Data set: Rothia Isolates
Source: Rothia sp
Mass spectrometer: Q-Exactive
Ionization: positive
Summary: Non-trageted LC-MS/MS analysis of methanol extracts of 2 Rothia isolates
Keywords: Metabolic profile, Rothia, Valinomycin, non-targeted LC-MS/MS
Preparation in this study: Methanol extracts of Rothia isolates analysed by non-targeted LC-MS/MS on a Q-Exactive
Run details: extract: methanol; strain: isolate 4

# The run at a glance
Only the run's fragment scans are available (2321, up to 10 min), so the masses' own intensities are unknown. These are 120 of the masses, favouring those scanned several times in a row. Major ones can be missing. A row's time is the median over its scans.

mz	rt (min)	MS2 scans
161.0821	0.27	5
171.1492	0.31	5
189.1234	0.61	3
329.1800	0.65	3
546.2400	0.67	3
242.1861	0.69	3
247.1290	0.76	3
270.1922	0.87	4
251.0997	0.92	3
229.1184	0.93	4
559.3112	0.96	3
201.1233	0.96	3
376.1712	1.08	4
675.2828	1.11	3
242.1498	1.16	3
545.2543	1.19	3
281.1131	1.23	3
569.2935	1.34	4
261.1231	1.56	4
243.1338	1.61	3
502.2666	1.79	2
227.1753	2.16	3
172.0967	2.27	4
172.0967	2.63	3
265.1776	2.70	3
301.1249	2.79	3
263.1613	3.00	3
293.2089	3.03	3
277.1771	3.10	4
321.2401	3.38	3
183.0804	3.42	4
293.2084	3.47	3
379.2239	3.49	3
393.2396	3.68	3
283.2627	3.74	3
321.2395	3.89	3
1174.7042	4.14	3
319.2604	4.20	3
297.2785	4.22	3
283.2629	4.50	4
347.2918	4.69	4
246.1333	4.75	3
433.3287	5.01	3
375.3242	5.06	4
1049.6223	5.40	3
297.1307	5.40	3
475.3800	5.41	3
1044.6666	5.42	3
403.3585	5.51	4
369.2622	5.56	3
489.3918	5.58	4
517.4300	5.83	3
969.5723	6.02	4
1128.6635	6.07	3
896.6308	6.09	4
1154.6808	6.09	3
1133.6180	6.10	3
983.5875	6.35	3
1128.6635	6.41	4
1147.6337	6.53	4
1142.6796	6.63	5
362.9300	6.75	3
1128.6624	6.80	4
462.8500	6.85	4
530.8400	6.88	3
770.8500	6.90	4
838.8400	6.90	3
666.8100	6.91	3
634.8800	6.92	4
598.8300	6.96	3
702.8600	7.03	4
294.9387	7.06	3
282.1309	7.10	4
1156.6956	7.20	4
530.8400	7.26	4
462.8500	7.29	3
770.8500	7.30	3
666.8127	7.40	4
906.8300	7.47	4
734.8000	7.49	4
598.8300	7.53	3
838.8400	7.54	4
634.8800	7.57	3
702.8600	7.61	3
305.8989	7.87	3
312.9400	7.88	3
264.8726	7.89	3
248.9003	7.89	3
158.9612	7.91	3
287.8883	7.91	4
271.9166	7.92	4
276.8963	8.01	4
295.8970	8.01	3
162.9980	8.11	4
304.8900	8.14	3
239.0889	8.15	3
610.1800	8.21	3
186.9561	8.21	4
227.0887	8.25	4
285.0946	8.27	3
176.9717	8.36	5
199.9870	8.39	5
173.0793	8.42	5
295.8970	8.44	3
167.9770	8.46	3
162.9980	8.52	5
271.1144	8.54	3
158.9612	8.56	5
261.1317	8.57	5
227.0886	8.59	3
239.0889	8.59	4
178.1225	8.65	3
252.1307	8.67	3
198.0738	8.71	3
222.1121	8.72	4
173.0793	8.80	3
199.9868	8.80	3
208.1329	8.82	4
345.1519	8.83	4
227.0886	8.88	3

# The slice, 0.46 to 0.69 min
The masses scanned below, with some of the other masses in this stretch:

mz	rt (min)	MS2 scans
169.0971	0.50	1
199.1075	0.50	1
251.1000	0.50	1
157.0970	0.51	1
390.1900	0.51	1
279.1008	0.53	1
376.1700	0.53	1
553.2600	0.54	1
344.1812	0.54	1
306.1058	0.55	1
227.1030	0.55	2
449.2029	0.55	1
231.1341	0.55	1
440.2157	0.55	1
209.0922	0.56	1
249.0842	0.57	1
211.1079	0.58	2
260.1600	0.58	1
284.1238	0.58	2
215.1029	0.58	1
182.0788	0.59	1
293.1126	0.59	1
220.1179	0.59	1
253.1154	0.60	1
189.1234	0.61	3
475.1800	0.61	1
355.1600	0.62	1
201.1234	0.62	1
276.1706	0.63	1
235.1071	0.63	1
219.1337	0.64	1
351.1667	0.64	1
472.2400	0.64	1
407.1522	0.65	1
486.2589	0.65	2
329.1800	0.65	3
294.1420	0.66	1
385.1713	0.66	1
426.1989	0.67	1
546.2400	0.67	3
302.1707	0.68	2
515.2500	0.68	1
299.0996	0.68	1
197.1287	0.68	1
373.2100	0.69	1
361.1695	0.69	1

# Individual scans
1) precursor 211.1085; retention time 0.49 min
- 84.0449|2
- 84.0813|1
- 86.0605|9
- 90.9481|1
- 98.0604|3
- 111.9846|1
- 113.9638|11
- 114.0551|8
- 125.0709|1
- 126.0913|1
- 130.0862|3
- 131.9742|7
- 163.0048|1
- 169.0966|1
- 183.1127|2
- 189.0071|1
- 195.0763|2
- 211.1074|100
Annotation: Tentative composition C10H15N2O3+. A better scan would help confirm this.
Structure candidates for C10H14N2O3 [M+H]+, most likely first:
0.17 Cyclic-Pro-hyp, O=C1C2CC(O)CN2C(=O)C2CCCN12
0.83 none of these
Peak assignments:
84.0449 = C4H6NO+
84.0813 = C5H10N+
86.0605 = C4H8NO+
98.0604 = C5H8NO+
114.0551 = C5H8NO2+
125.0709 = C6H9N2O+
126.0913 = C7H12NO+
130.0862 = C6H12NO2+
169.0966 = C8H13N2O2+
183.1127 = C9H15N2O2+
195.0763 = C9H11N2O3+
211.1074 = precursor

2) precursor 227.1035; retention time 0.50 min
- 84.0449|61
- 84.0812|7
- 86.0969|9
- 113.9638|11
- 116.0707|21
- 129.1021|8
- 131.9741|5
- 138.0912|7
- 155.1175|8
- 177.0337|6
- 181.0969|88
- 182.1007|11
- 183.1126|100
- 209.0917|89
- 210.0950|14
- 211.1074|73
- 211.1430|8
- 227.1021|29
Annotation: Tentative composition C10H15N2O4+. Possibly formed in the source.
Peak assignments:
84.0449 = C4H6NO+
84.0812 = C5H10N+
86.0969 = C5H12N+
116.0707 = C5H10NO2+
129.1021 = C6H13N2O+
138.0912 = C8H12NO+
155.1175 = C8H15N2O+
181.0969 = C9H13N2O2+
183.1126 = C9H15N2O2+
209.0917 = C10H13N2O3+
227.1021 = precursor

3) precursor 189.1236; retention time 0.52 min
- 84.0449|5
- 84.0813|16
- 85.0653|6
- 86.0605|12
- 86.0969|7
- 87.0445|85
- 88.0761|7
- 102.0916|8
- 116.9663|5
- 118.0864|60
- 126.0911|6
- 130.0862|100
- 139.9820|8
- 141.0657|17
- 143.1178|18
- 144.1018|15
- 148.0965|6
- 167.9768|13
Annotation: Likely formula C8H16N2O3 ([M+H]+, ion C8H17N2O3+).
Peak assignments:
84.0449 = C4H6NO+
84.0813 = C5H10N+
85.0653 = C5H9O+
86.0605 = C4H8NO+
86.0969 = C5H12N+
87.0445 = C4H7O2+
88.0761 = C4H10NO+
102.0916 = C5H12NO+
118.0864 = C5H12NO2+
126.0911 = C7H12NO+
130.0862 = C6H12NO2+
141.0657 = C6H9N2O2+
143.1178 = C7H15N2O+
144.1018 = C7H14NO2+
148.0965 = C6H14NO3+

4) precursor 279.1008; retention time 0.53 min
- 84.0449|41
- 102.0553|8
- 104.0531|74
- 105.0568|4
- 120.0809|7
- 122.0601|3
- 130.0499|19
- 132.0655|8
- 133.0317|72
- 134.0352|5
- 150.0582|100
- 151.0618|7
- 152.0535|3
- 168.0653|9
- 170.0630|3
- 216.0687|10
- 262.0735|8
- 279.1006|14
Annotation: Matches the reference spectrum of gamma-Glutamylmethionine. Formula C10H18N2O5S, ion [M+H]+, structure CSCCC(N=C(O)CCC(N)C(=O)O)C(=O)O.
Peak assignments:
84.0449 = C4H6NO+
102.0553 = C4H8NO2+ from *CCC(N)C(=O)O
104.0531 = C4H10NS+
122.0601 = C7H8NO+
130.0499 = C5H8NO3+
133.0317 = C5H9O2S+ from *C(CCSC)C(=O)O
150.0582 = C5H12NO2S+
168.0653 = C8H10NO3+
170.0630 = C8H12NOS+
216.0687 = C9H14NO3S+
262.0735 = C10H16NO5S+
279.1006 = precursor

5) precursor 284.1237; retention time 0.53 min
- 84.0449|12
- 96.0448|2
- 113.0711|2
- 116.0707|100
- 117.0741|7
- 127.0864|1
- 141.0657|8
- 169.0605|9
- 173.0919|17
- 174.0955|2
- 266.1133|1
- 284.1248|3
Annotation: Composition C12H18N3O5+; not identified further.
Peak assignments:
84.0449 = C4H6NO+
116.0707 = C5H10NO2+
141.0657 = C6H9N2O2+
169.0605 = C7H9N2O3+
173.0919 = C7H13N2O3+
284.1248 = precursor

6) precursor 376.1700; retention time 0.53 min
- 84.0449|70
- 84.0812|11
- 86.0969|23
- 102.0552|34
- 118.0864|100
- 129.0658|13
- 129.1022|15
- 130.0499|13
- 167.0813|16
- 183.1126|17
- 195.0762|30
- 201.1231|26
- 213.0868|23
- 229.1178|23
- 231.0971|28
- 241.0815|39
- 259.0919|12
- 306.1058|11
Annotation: [M+H]+ of C15H25N3O8; a weak lead is Glu-Glu-Val, CC(C)C(NC(=O)C(CCC(=O)O)NC(=O)C(N)CCC(=O)O)C(=O)O or something close to it. Likely class: Polypeptides.
Peak assignments:
84.0449 = C4H6NO+
84.0812 = C5H10N+
86.0969 = C5H12N+
102.0552 = C4H8NO2+
118.0864 = C5H12NO2+
129.0658 = C5H9N2O2+
129.1022 = C6H13N2O+
130.0499 = C5H8NO3+
167.0813 = C8H11N2O2+
183.1126 = C9H15N2O2+
195.0762 = C9H11N2O3+
201.1231 = C9H17N2O3+
213.0868 = C9H13N2O4+
229.1178 = C10H17N2O4+
231.0971 = C9H15N2O5+
241.0815 = C10H13N2O5+
259.0919 = C10H15N2O6+
306.1058 = C11H18N2O8+•

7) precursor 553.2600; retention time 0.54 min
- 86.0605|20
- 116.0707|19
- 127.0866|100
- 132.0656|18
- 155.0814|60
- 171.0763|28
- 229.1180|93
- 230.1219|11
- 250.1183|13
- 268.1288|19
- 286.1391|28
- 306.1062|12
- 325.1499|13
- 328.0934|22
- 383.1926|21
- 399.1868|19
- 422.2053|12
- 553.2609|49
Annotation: [M+H]+ of C24H36N6O9; a weak lead is NCC(=O)N1CCCC1C(=O)N1CC(O)CC1C(=O)NCC(=O)N1CCCC1C(=O)N1CC(O)CC1C(=O)O or something close to it. Likely class: Carboxylic acids and derivatives.
Peak assignments:
86.0605 = C4H8NO+
116.0707 = C5H10NO2+
127.0866 = C6H11N2O+
132.0656 = C5H10NO3+
155.0814 = C7H11N2O2+
171.0763 = C7H11N2O3+
229.1180 = C10H17N2O4+
250.1183 = C12H16N3O3+
268.1288 = C12H18N3O4+
286.1391 = C12H20N3O5+
328.0934 = C18H16O6+•
383.1926 = C17H27N4O6+
399.1868 = C17H27N4O7+
553.2609 = precursor

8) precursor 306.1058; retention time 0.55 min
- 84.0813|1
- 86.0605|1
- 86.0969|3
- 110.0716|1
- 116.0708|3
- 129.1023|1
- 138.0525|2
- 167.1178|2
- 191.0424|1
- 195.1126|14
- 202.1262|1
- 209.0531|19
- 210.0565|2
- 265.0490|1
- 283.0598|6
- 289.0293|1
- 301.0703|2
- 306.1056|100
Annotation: Likely formula C12H17N3O5 ([M+Na]+, ion C12H17N3NaO5+).
Structure candidates for C12H17N3O5 [M+Na]+, most likely first:
0.49 O=C1CCC(C(=O)NCC(=O)N2CCCC2C(=O)O)N1
0.51 none of these
Peak assignments:
84.0813 = C5H10N+
86.0605 = C4H8NO+
86.0969 = C5H12N+
110.0716 = C5H8N3+
116.0708 = C5H10NO2+
129.1023 = C6H13N2O+
138.0525 = C5H9NNaO2+
167.1178 = C9H15N2O+
191.0424 = C7H8N2NaO3+
195.1126 = C10H15N2O2+
209.0531 = C7H10N2NaO4+
306.1056 = precursor

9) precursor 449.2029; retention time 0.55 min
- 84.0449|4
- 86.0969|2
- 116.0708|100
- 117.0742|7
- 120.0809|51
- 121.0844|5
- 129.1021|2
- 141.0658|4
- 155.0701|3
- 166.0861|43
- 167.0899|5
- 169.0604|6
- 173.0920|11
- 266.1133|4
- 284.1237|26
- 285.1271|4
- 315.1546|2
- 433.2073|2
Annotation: Likely formula C21H28N4O7 ([M+H]+, ion C21H29N4O7+). Likely class: Carboxylic acids and derivatives.
Peak assignments:
84.0449 = C4H6NO+
116.0708 = C5H10NO2+
120.0809 = C8H10N+
166.0861 = C9H12NO2+
169.0604 = C7H9N2O3+
173.0920 = C7H13N2O3+
266.1133 = C12H16N3O4+
284.1237 = C12H18N3O5+

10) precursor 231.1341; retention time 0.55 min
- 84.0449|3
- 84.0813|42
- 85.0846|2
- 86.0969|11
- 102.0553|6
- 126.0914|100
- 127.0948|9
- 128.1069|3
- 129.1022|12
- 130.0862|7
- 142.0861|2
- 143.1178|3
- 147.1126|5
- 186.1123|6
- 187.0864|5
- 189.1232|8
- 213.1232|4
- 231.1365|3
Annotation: Likely N,N'-Diacetyl-lysine, CC(=O)NCCCCC(NC(C)=O)C(=O)O (C10H18N2O4, [M+H]+). Likely class: Carboxylic acids and derivatives.
Structure candidates for C10H18N2O4 [M+H]+, most likely first:
0.75 N,N'-Diacetyl-lysine, CC(=O)NCCCCC(NC(C)=O)C(=O)O
0.25 none of these
Peak assignments:
84.0813 = C5H10N+
86.0969 = C5H12N+
102.0553 = C4H8NO2+
126.0914 = C7H12NO+
129.1022 = C6H13N2O+
130.0862 = C6H12NO2+
147.1126 = C6H15N2O2+
186.1123 = C9H16NO3+
189.1232 = C8H17N2O3+
213.1232 = C10H17N2O3+
231.1365 = precursor

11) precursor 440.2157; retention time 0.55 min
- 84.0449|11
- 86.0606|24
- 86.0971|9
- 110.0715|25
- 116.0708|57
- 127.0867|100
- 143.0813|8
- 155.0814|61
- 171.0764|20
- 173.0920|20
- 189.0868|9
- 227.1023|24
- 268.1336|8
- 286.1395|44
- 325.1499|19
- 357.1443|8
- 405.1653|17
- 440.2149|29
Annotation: [M+H]+ of C19H29N5O7; a weak lead is NCC(=O)N1CCCC1C(=O)N1CC(O)CC1C(=O)NCC(=O)N1CCCC1C(=O)O or something close to it.
Peak assignments:
84.0449 = C4H6NO+
86.0606 = C4H8NO+
86.0971 = C5H12N+
110.0715 = C5H8N3+
116.0708 = C5H10NO2+
127.0867 = C6H11N2O+
143.0813 = C6H11N2O2+
155.0814 = C7H11N2O2+
171.0764 = C7H11N2O3+
173.0920 = C7H13N2O3+
189.0868 = C7H13N2O4+
227.1023 = C10H15N2O4+
268.1336 = C17H18NO2+
286.1395 = C12H20N3O5+
325.1499 = C14H21N4O5+
440.2149 = precursor

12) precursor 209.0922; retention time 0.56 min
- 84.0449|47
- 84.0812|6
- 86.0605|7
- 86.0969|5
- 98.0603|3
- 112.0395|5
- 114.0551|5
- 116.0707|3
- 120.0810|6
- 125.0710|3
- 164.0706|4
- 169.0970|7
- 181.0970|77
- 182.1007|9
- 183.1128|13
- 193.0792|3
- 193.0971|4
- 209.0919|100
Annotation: Tentative composition C10H13N2O3+.
Peak assignments:
84.0449 = C4H6NO+
84.0812 = C5H10N+
86.0605 = C4H8NO+
98.0603 = C5H8NO+
112.0395 = C5H6NO2+
114.0551 = C5H8NO2+
116.0707 = C5H10NO2+
120.0810 = C8H10N+
125.0710 = C6H9N2O+
164.0706 = C9H10NO2+
181.0970 = C9H13N2O2+
209.0919 = precursor

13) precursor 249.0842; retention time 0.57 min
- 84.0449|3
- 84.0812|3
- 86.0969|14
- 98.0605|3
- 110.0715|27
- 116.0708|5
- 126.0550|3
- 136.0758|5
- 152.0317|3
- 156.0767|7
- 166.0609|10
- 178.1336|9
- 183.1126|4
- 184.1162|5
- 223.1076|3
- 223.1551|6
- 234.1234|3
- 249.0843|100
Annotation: Tentative composition C10H14N2NaO4+. Another ion of the same compound would help confirm this.

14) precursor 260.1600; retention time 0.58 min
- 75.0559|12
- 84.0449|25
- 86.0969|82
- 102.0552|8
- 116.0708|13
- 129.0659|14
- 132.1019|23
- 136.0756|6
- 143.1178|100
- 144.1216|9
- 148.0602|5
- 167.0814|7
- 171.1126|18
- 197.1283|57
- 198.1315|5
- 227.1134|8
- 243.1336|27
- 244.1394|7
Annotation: Likely formula C11H21N3O4 ([M+H]+, ion C11H22N3O4+). Likely class: Carboxylic acids and derivatives.
Structure candidates for C11H21N3O4 [M+H]+, most likely first:
0.09 Gly-Ile-Ala, CCC(C)C(NC(=O)CN)C(=O)NC(C)C(=O)O
0.06 Gly-Ala-Ile, CCC(C)C(NC(=O)C(C)NC(=O)CN)C(=O)O
0.04 Ala-Gly-Ile, CCC(C)C(NC(=O)CNC(=O)C(C)N)C(=O)O
0.03 Gly-Leu-Ala, CC(C)CC(NC(=O)CN)C(=O)NC(C)C(=O)O
0.78 none of these
Peak assignments:
75.0559 = C2H7N2O+
84.0449 = C4H6NO+
86.0969 = C5H12N+
102.0552 = C4H8NO2+
116.0708 = C5H10NO2+
129.0659 = C5H9N2O2+
132.1019 = C6H14NO2+
136.0756 = C8H10NO+
143.1178 = C7H15N2O+
148.0602 = C5H10NO4+
167.0814 = C8H11N2O2+
171.1126 = C8H15N2O2+
197.1283 = C10H17N2O2+
243.1336 = C11H19N2O4+

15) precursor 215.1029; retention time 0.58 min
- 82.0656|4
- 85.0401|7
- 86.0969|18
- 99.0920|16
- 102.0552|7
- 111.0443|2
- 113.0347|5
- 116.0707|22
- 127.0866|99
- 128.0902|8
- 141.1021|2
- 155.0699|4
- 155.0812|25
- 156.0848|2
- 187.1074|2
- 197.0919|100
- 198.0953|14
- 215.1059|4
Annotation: Likely formula C9H14N2O4 ([M+H]+, ion C9H15N2O4+). Likely class: Carboxylic acids and derivatives.
Structure candidates for C9H14N2O4 [M+H]+, most likely first:
0.10 Cairomycin A, CC(C)C1NC(=O)C(CC(=O)O)NC1=O
0.90 none of these
Peak assignments:
82.0656 = C5H8N+
85.0401 = C3H5N2O+
86.0969 = C5H12N+
99.0920 = C5H11N2+
102.0552 = C4H8NO2+
113.0347 = C4H5N2O2+
116.0707 = C5H10NO2+
127.0866 = C6H11N2O+
155.0812 = C7H11N2O2+
197.0919 = C9H13N2O3+

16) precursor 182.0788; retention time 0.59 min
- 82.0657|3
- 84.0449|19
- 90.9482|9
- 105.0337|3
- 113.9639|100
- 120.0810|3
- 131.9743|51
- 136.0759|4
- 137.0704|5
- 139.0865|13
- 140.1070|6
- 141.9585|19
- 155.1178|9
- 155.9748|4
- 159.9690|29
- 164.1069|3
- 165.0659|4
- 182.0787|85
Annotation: By mass alone: 84.0449 C4H6NO+. Commonly read as 84.0449 (glutamate or glutamine fragment), though other structures fit.

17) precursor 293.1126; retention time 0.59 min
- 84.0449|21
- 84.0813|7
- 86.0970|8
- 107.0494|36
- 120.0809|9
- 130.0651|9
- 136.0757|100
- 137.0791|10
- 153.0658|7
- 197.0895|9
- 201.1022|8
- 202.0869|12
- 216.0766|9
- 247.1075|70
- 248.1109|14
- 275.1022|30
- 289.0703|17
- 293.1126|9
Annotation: Likely formula C14H16N2O5 ([M+H]+, ion C14H17N2O5+).
Structure candidates for C14H16N2O5 [M+H]+, most likely first:
0.14 O=C(O)CCC1NC(=O)C(Cc2ccc(O)cc2)NC1=O (in silico)
0.86 none of these
Peak assignments:
84.0449 = C4H6NO+
84.0813 = C5H10N+
86.0970 = C5H12N+
107.0494 = C7H7O+
120.0809 = C8H10N+
130.0651 = C9H8N+
136.0757 = C8H10NO+
153.0658 = C7H9N2O2+
201.1022 = C12H13N2O+
202.0869 = C12H12NO2+
247.1075 = C13H15N2O3+
275.1022 = C14H15N2O4+
293.1126 = precursor

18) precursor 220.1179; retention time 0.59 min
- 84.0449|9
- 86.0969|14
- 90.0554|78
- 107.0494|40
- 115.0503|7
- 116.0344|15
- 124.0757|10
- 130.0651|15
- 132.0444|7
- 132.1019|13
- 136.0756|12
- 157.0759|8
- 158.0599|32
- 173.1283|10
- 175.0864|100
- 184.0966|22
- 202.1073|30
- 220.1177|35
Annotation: [M+H]+ of C9H17NO5: pantothenic acid, CC(C)(CO)C(O)C(=O)NCCC(=O)O.
Structure candidates for C9H17NO5 [M+H]+, most likely first:
0.91 pantothenic acid, CC(C)(CO)C(O)C(=O)NCCC(=O)O
0.09 none of these
Peak assignments:
84.0449 = C4H6NO+
86.0969 = C5H12N+
90.0554 = C3H8NO2+
107.0494 = C7H7O+
116.0344 = C4H6NO3+ from *C(=O)NCCC(=O)O
124.0757 = C7H10NO+
130.0651 = C9H8N+
132.0444 = C8H6NO+
132.1019 = C6H14NO2+
136.0756 = C8H10NO+
184.0966 = C9H14NO3+
202.1073 = C9H16NO4+
220.1177 = precursor

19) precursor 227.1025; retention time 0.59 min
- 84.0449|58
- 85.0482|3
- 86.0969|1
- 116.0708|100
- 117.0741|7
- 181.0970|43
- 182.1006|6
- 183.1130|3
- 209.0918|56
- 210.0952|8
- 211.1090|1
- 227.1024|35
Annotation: Composition C10H15N2O4+; not identified further. Likely class: Carboxylic acids and derivatives. Possibly formed in the source.
Peak assignments:
84.0449 = C4H6NO+
116.0708 = C5H10NO2+
181.0970 = C9H13N2O2+
209.0918 = C10H13N2O3+
227.1024 = precursor

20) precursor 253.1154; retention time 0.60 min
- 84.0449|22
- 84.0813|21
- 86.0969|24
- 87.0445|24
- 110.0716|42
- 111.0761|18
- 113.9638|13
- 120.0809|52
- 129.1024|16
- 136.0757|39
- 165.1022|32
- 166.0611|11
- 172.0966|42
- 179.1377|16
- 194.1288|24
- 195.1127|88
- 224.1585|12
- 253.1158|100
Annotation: Comes out with scan 10, and the two masses fit one molecule, C10H18N2O4, as [M+H]+ there and [M+Na]+ here. Likely N,N'-Diacetyl-lysine, CC(=O)NCCCCC(NC(C)=O)C(=O)O (C10H18N2O4, [M+Na]+). Another ion of the same compound would help confirm this.
Peak assignments:
84.0449 = C4H6NO+
84.0813 = C5H10N+
86.0969 = C5H12N+
87.0445 = C4H7O2+
120.0809 = C8H10N+
129.1024 = C6H13N2O+
136.0757 = C8H10NO+
165.1022 = C9H13N2O+
172.0966 = C8H14NO3+
195.1127 = C10H15N2O2+
253.1158 = precursor

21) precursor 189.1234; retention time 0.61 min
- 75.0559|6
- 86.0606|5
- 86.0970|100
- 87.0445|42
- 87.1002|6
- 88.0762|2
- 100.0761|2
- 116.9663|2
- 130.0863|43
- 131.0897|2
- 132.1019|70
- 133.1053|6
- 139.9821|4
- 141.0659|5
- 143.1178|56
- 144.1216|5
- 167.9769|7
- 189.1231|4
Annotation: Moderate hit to Gly-Leu, CC(C)CC(NC(=O)CN)C(=O)O; C8H16N2O3 as [M+H]+. The formula is firmer than the structure. The isomer Gly-Ile (CCC(C)C(NC(=O)CN)C(=O)O) fits about as well. Class: Organic acids and derivatives > Carboxylic acids and derivatives.
Peak assignments:
75.0559 = C2H7N2O+
86.0606 = C4H8NO+
86.0970 = C5H12N+
87.0445 = C4H7O2+
132.1019 = C6H14NO2+
143.1178 = C7H15N2O+
189.1231 = precursor

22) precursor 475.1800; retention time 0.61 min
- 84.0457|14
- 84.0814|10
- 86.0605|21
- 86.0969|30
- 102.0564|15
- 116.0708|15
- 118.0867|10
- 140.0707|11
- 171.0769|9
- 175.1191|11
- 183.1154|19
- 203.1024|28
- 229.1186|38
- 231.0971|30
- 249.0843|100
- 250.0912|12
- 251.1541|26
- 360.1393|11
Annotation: By mass alone: 171.0769 C7H11N2O3+, 140.0707 C7H10NO2+, 118.0867 C5H12NO2+, 116.0708 C5H10NO2+, 86.0969 C5H12N+, 86.0605 C4H8NO+, 84.0814 C5H10N+. Commonly read as 86.0969 (leucine or isoleucine immonium), though other structures fit.

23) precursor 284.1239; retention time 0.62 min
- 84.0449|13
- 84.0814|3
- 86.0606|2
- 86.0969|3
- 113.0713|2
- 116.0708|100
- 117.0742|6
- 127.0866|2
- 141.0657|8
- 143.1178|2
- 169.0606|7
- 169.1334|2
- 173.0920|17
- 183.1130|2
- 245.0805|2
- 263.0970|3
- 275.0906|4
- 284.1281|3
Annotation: Appears at about the same time as scan 8, and the two masses fit one molecule, C12H17N3O5, as [M+Na]+ there and [M+H]+ here. [M+H]+ of C12H17N3O5; a weak lead is O=C1CCC(C(=O)NCC(=O)N2CCCC2C(=O)O)N1 or something close to it.
Peak assignments:
84.0449 = C4H6NO+
116.0708 = C5H10NO2+
141.0657 = C6H9N2O2+
169.0606 = C7H9N2O3+
173.0920 = C7H13N2O3+

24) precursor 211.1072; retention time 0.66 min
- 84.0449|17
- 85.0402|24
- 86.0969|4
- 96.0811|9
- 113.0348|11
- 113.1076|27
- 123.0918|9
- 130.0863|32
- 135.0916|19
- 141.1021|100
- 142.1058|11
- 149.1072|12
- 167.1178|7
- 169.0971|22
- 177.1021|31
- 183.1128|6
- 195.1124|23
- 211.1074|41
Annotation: Composition C10H15N2O3+; not identified further.
Peak assignments:
84.0449 = C4H6NO+
85.0402 = C3H5N2O+
86.0969 = C5H12N+
96.0811 = C6H10N+
113.0348 = C4H5N2O2+
113.1076 = C6H13N2+
123.0918 = C7H11N2+
130.0863 = C6H12NO2+
135.0916 = C8H11N2+
141.1021 = C7H13N2O+
149.1072 = C9H13N2+
167.1178 = C9H15N2O+
169.0971 = C8H13N2O2+
183.1128 = C9H15N2O2+
211.1074 = precursor

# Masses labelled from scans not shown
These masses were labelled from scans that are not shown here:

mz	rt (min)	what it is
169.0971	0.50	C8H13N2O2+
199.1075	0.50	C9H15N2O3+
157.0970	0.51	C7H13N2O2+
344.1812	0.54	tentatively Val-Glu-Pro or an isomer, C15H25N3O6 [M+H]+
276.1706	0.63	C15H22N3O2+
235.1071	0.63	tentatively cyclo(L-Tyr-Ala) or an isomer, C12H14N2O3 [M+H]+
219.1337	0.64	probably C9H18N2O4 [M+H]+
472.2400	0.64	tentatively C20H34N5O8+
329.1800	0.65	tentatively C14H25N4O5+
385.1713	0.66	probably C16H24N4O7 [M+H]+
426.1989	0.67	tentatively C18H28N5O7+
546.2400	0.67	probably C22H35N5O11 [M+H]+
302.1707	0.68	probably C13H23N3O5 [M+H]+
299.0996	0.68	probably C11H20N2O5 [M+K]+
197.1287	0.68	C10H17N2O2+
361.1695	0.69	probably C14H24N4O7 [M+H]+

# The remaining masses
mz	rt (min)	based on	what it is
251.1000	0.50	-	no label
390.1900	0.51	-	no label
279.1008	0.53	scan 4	putatively gamma-Glutamylmethionine, C10H18N2O5S [M+H]+
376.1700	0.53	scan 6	tentatively Glu-Glu-Val or an isomer, C15H25N3O8 [M+H]+
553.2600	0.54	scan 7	tentatively NCC(=O)N1CCCC1C(=O)N1CC(O)CC1C(=O)NCC(=O)N1CCCC1C(=O)N1CC(O)CC1C(=O)O or an isomer, C24H36N6O9 [M+H]+
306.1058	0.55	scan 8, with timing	probably [M+Na]+ of the molecule that gives 284.1238 (tentatively O=C1CCC(C(=O)NCC(=O)N2CCCC2C(=O)O)N1 or an isomer)
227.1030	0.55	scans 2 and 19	tentatively C10H15N2O4+
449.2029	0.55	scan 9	probably C21H28N4O7 [M+H]+
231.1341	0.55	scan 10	likely N,N'-Diacetyl-lysine, C10H18N2O4 [M+H]+
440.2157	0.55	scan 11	tentatively NCC(=O)N1CCCC1C(=O)N1CC(O)CC1C(=O)NCC(=O)N1CCCC1C(=O)O or an isomer, C19H29N5O7 [M+H]+
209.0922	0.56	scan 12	tentatively C10H13N2O3+
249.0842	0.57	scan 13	tentatively C10H14N2NaO4+
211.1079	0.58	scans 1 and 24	tentatively C10H15N2O3+
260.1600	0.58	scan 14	probably C11H21N3O4 [M+H]+
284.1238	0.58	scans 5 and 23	tentatively O=C1CCC(C(=O)NCC(=O)N2CCCC2C(=O)O)N1 or an isomer, C12H17N3O5 [M+H]+
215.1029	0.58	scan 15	probably C9H14N2O4 [M+H]+
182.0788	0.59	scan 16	no label
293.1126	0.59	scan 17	probably C14H16N2O5 [M+H]+
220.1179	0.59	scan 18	pantothenic acid, C9H17NO5 [M+H]+
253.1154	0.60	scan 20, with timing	probably [M+Na]+ of the molecule that gives 231.1341 (likely N,N'-Diacetyl-lysine)
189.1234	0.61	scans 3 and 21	tentatively Gly-Leu or an isomer, C8H16N2O3 [M+H]+
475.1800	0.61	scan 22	no label
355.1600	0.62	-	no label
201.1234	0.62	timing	probably [M+H-H2O]+ of the molecule that gives 219.1337 (C9H18N2O4)
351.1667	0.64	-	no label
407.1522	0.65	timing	probably [M+Na]+ of the molecule that gives 385.1713 (C16H24N4O7)
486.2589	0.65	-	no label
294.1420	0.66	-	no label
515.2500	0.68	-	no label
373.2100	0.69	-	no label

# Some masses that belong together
- At 0.55 min, 2 masses probably come from one molecule, likely N,N'-Diacetyl-lysine (C10H18N2O4): 231.1341 [M+H]+ and 253.1154 [M+Na]+.
- At 0.58 min, 2 masses probably come from one molecule, tentatively O=C1CCC(C(=O)NCC(=O)N2CCCC2C(=O)O)N1 or an isomer (C12H17N3O5): 284.1238 [M+H]+ and 306.1058 [M+Na]+.
- At 0.64 min, 2 masses probably come from one molecule, C9H18N2O4: 219.1337 [M+H]+ and 201.1234 [M+H-H2O]+.
- At 0.66 min, 2 masses probably come from one molecule, C16H24N4O7: 385.1713 [M+H]+ and 407.1522 [M+Na]+.